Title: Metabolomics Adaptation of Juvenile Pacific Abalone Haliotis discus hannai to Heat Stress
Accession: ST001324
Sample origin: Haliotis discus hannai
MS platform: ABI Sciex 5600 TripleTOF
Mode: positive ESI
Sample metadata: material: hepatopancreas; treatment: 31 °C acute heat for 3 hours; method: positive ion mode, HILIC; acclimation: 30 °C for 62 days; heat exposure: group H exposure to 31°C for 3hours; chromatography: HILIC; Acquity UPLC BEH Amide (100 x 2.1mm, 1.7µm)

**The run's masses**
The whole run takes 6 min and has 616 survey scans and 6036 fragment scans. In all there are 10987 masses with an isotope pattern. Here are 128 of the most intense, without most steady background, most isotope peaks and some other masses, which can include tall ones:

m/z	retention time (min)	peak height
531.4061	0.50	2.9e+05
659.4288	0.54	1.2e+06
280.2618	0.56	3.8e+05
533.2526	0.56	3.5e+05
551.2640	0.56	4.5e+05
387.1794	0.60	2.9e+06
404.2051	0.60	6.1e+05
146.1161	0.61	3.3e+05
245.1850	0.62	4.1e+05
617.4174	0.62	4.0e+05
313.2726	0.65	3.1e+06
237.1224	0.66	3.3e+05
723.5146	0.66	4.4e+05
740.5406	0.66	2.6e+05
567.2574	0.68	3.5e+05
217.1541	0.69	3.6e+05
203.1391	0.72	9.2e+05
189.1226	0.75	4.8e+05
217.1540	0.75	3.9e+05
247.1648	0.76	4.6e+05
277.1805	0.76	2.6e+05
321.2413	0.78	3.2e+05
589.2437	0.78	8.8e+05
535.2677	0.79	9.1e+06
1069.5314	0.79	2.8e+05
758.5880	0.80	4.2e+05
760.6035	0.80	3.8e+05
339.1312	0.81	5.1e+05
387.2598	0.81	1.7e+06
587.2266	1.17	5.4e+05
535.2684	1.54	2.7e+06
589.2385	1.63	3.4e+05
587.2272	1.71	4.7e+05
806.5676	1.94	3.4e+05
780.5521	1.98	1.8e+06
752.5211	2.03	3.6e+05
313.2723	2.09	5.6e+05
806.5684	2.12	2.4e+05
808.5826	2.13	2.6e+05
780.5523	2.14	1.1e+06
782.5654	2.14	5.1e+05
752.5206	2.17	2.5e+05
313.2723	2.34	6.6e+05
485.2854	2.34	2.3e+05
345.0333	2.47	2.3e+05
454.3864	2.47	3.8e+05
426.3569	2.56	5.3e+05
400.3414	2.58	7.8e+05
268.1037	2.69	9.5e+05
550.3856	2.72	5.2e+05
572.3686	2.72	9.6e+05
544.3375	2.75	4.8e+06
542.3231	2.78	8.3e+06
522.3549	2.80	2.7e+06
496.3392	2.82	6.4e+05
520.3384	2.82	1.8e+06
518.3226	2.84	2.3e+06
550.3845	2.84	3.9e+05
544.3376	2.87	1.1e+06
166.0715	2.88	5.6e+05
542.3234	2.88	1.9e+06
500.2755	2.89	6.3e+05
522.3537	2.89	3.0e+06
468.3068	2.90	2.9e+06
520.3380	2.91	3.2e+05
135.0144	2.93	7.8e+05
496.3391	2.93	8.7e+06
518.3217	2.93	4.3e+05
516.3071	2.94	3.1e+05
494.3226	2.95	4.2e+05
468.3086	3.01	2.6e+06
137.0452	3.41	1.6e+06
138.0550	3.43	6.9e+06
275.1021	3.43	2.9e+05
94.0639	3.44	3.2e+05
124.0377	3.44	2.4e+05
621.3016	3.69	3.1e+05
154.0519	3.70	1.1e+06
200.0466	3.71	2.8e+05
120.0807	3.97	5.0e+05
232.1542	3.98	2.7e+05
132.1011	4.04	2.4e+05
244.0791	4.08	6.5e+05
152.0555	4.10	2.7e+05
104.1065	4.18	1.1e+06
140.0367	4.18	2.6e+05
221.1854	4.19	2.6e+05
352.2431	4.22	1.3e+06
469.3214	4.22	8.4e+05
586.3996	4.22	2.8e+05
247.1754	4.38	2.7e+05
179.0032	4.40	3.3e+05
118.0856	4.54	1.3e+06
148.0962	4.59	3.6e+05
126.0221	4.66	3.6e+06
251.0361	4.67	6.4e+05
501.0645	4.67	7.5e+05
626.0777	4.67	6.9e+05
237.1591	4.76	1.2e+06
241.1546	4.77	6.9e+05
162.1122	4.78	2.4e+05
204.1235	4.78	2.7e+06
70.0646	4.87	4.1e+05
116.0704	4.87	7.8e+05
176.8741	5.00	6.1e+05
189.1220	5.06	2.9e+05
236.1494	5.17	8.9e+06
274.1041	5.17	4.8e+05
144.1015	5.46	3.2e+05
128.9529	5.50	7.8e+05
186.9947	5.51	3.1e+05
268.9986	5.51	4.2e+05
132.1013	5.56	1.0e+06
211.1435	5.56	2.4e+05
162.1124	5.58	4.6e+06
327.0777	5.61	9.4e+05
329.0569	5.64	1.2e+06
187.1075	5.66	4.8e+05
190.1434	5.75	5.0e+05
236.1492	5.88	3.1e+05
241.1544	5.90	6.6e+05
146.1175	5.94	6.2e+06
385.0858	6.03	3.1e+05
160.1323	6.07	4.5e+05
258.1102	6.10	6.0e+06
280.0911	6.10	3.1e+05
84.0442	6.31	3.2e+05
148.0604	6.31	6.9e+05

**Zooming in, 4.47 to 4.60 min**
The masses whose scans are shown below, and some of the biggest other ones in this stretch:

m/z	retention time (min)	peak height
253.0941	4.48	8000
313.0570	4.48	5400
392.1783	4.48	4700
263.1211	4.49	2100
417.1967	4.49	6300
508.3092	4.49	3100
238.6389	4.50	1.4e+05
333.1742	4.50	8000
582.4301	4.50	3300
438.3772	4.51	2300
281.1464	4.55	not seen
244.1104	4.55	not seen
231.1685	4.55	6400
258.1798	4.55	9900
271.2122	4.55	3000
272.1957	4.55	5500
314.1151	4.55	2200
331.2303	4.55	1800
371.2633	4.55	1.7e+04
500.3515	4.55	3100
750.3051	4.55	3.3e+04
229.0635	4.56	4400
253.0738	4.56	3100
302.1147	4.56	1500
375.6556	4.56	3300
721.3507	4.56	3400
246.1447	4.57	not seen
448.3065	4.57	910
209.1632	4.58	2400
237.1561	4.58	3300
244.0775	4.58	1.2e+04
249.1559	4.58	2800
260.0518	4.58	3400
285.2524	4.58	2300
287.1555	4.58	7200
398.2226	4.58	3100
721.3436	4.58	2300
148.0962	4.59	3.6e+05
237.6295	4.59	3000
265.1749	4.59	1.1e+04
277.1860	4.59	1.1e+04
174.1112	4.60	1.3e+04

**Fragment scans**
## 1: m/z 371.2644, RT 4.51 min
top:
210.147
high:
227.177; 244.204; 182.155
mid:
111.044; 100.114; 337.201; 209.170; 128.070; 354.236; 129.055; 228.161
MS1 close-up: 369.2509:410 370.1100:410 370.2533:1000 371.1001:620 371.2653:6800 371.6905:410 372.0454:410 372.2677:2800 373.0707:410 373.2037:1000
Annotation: Likely N'-[6-[(6-amino-6-oxohexanoyl)amino]hexyl]hexanediamide, NC(=O)CCCCC(=O)NCCCCCCNC(=O)CCCCC(N)=O (C18H34N4O4, [M+H]+). This scan alone may not settle the call.
Chance of each structure for C18H34N4O4 [M+H]+: N'-[6-[(6-amino-6-oxohexanoyl)amino]hexyl]hexanediamide, NC(=O)CCCCC(=O)NCCCCCCNC(=O)CCCCC(N)=O: 71%; something else: 29%
Annotated peaks: 244.204 C12H26N3O2+ (piece *NCCCCCCNC(=O)CCCCC(N)=O); 228.161 C12H22NO3+; 227.177 C12H23N2O2+ (piece *CCCCCCNC(=O)CCCCC(N)=O); 210.147 C7H20N3O4+; 182.155 C11H20NO+; 129.055 C6H9O3+; 100.114 C6H14N+

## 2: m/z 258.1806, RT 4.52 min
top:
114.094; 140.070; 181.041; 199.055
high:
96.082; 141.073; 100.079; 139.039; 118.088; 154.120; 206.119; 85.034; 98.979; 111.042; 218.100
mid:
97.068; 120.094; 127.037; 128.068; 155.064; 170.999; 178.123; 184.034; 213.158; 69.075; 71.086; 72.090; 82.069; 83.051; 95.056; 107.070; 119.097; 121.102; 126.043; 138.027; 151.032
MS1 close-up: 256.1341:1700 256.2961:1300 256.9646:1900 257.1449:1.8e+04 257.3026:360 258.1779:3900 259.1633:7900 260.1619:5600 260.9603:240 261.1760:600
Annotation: Low-mass fragments fit 118.088 C5H12NO2+, 107.070 C4H11O3+, 96.082 C6H10N+, 71.086 C5H11+. No formula scored well. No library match.

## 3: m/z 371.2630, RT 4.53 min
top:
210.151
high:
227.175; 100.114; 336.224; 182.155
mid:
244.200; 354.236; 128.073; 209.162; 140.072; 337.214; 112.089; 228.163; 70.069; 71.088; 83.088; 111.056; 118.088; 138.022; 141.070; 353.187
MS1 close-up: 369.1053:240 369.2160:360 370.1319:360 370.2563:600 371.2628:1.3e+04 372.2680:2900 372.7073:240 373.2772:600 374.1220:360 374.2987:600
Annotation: [M+H]+ of C18H34N4O4; a weak lead is N'-[6-[(6-amino-6-oxohexanoyl)amino]hexyl]hexanediamide, NC(=O)CCCCC(=O)NCCCCCCNC(=O)CCCCC(N)=O or something close to it.
Chance of each structure for C18H34N4O4 [M+H]+: N'-[6-[(6-amino-6-oxohexanoyl)amino]hexyl]hexanediamide, NC(=O)CCCCC(=O)NCCCCCCNC(=O)CCCCC(N)=O: 43%; something else: 57%
Annotated peaks: 228.163 C12H22NO3+; 210.151 C12H20NO2+; 209.162 C7H21N4O3+; 182.155 C11H20NO+; 141.070 C11H9+; 140.072 C7H10NO2+; 118.088 C5H12NO2+; 112.089 C5H10N3+; 111.056 C5H7N2O+; 100.114 C6H14N+; 71.088 C5H11+

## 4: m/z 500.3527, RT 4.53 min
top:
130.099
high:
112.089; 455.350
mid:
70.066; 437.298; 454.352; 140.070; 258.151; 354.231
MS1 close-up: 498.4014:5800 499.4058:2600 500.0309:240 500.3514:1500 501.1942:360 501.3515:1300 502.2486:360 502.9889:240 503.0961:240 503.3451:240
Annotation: Precursor loses CH2O2 to 454.352. Low-mass fragments fit 70.066 C4H8N+. No formula scored well. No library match.

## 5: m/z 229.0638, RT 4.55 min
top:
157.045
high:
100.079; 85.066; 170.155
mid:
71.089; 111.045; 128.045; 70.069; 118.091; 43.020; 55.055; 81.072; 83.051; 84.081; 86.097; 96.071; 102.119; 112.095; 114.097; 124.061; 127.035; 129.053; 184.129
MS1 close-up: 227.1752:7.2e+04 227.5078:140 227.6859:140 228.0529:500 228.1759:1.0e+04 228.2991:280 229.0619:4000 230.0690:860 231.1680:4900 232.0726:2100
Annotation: Low-mass fragments fit 86.097 C5H12N+, 84.081 C5H10N+, 83.051 C5H7O+, 81.072 C6H9+, 55.055 C4H7+, 43.020 C2H3O+. No formula scored well. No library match.

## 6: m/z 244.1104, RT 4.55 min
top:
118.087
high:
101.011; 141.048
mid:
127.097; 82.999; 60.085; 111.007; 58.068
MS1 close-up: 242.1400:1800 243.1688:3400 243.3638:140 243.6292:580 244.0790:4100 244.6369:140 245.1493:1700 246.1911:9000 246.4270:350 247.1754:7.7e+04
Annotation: Low-mass fragments fit 118.087 C5H12NO2+. Candidate ion formulas, none certain: C10H18N3O2S+, score 0.09. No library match.

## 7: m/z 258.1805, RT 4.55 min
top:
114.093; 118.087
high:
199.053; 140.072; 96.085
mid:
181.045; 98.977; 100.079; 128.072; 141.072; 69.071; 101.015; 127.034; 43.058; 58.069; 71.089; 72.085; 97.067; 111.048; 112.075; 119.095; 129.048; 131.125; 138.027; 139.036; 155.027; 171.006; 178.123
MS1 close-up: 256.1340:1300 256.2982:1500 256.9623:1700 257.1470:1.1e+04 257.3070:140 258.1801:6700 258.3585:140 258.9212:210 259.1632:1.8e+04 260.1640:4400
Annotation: Low-mass fragments fit 118.087 C5H12NO2+, 69.071 C5H9+. Candidate ion formulas, none certain: C12H24N3O3+, score 0.20. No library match.

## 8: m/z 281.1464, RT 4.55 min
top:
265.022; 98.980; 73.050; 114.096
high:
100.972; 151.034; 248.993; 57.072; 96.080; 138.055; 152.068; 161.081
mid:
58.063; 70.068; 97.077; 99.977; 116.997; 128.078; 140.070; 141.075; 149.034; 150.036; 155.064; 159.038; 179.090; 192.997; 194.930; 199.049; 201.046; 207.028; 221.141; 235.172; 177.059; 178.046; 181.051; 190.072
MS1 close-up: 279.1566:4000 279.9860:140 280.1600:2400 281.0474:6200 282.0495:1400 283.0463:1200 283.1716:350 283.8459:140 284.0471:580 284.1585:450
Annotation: Ion formula C12H22N2NaO4+; adduct and structure open. This ion alone may not settle the call. Much of the strong signal is not assigned to this ion.

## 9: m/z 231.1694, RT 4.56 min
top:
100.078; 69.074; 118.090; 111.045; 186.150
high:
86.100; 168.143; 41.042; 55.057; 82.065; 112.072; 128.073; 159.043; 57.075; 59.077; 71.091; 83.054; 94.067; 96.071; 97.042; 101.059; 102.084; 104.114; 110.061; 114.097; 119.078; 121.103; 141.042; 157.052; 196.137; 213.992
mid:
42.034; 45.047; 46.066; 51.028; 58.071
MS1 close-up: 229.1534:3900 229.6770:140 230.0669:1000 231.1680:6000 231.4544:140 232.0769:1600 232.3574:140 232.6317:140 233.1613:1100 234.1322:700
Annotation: Best ion formula, uncertain: C11H23N2O3+. This scan alone may not settle the call. Much of the strong signal is not assigned to this ion.

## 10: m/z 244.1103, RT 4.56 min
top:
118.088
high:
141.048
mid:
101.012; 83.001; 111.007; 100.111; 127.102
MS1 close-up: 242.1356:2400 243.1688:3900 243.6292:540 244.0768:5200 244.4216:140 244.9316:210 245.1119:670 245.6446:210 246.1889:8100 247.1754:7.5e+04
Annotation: Low-mass fragments fit 118.088 C5H12NO2+. Candidate ion formulas, none certain: C10H18N3O2S+, score 0.19. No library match.

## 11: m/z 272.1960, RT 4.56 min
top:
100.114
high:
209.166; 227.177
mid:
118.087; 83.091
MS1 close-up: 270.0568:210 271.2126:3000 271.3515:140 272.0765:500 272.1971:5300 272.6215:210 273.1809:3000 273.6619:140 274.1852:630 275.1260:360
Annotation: Ion C13H26N3O3+, likely [M+H]+ of C13H25N3O3; structure open.
Annotated peaks: 227.177 C12H23N2O2+ loss of CH3NO; 209.166 C12H21N2O+ loss of CH5NO2; 118.087 C5H12NO2+; 100.114 C6H14N+

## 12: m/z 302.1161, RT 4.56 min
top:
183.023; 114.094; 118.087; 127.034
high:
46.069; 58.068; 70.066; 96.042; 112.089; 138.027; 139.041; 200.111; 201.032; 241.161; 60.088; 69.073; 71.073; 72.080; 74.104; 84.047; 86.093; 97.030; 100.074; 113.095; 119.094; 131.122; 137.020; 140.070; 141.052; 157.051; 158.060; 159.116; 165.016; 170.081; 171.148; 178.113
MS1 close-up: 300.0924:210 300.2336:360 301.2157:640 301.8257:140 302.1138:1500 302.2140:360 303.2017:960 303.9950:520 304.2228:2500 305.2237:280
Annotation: Low-mass fragments fit 118.087 C5H12NO2+, 72.080 C4H10N+, 70.066 C4H8N+. Possible markers: 70.066 (proline immonium). No formula scored well. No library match.

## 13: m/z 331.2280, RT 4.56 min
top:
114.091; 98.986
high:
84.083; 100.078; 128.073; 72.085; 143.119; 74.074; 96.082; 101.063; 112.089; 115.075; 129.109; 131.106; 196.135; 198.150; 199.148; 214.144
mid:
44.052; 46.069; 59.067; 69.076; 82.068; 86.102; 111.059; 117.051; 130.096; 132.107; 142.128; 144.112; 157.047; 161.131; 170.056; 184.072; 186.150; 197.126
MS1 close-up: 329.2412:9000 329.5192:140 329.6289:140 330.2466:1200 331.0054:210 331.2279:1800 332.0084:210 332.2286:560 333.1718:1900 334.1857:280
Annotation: Low-mass fragments fit 100.078 C5H10NO+, 96.082 C6H10N+, 84.083 C5H10N+. Possible markers: 84.083 (lysine or pipecolate immonium). No formula scored well. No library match.

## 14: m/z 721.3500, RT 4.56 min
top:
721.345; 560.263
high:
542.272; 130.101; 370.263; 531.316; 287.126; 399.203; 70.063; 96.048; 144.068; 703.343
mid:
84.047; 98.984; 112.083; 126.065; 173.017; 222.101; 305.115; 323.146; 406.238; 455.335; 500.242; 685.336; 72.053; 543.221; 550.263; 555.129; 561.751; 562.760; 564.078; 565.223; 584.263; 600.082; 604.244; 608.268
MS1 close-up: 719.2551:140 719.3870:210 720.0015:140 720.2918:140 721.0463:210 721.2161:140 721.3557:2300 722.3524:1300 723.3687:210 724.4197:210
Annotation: Precursor loses H2O to 703.343, 2 H2O to 685.336. No formula scored well. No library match.

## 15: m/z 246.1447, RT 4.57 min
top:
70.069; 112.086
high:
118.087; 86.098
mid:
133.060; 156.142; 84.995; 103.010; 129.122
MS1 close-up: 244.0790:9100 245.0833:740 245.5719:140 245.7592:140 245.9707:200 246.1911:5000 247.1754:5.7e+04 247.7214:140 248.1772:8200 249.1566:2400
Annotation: Low-mass fragments fit 118.087 C5H12NO2+, 86.098 C5H12N+. Possible markers: 86.098 (leucine or isoleucine immonium). No formula scored well. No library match.

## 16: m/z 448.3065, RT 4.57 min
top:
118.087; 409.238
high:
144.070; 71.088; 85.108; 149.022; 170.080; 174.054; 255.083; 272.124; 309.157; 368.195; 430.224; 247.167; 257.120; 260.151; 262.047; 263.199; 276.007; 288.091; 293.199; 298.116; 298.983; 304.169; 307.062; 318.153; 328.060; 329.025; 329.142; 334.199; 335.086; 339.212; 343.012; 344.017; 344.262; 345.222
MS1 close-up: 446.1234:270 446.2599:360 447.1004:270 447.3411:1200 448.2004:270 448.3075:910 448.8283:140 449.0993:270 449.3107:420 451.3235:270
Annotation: Low-mass fragments fit 118.087 C5H12NO2+, 71.088 C5H11+. No formula scored well. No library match.

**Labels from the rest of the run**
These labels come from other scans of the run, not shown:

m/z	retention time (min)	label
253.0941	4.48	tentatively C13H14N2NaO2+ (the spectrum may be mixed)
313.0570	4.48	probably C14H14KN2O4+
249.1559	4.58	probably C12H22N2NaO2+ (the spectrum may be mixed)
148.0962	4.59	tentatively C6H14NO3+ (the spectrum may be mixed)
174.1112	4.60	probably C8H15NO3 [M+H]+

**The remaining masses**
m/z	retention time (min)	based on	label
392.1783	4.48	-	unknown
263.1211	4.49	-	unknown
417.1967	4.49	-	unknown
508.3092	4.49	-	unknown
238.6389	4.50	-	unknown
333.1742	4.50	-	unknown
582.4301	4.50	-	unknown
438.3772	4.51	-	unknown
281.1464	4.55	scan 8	probably C12H22N2NaO4+ (the spectrum may be mixed) (not in the survey scan, so doubtful)
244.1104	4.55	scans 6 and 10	unknown
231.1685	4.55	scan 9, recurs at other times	tentatively C11H23N2O3+ (the spectrum may be mixed) (perhaps background, or a peak's tail)
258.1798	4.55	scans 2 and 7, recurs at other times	unknown (perhaps background, or a peak's tail)
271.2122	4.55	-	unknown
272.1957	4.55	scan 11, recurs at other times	probably C13H25N3O3 [M+H]+ (perhaps background, or a peak's tail)
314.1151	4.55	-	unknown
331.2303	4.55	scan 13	unknown
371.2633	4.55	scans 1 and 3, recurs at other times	likely N'-[6-[(6-amino-6-oxohexanoyl)amino]hexyl]hexanediamide, C18H34N4O4 [M+H]+, usually a lab contaminant (perhaps background, or a peak's tail)
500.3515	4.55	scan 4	unknown
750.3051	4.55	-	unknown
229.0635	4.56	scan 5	unknown
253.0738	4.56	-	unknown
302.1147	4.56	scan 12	unknown
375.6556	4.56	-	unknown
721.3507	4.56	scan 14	unknown
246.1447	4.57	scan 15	unknown
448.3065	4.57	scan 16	unknown
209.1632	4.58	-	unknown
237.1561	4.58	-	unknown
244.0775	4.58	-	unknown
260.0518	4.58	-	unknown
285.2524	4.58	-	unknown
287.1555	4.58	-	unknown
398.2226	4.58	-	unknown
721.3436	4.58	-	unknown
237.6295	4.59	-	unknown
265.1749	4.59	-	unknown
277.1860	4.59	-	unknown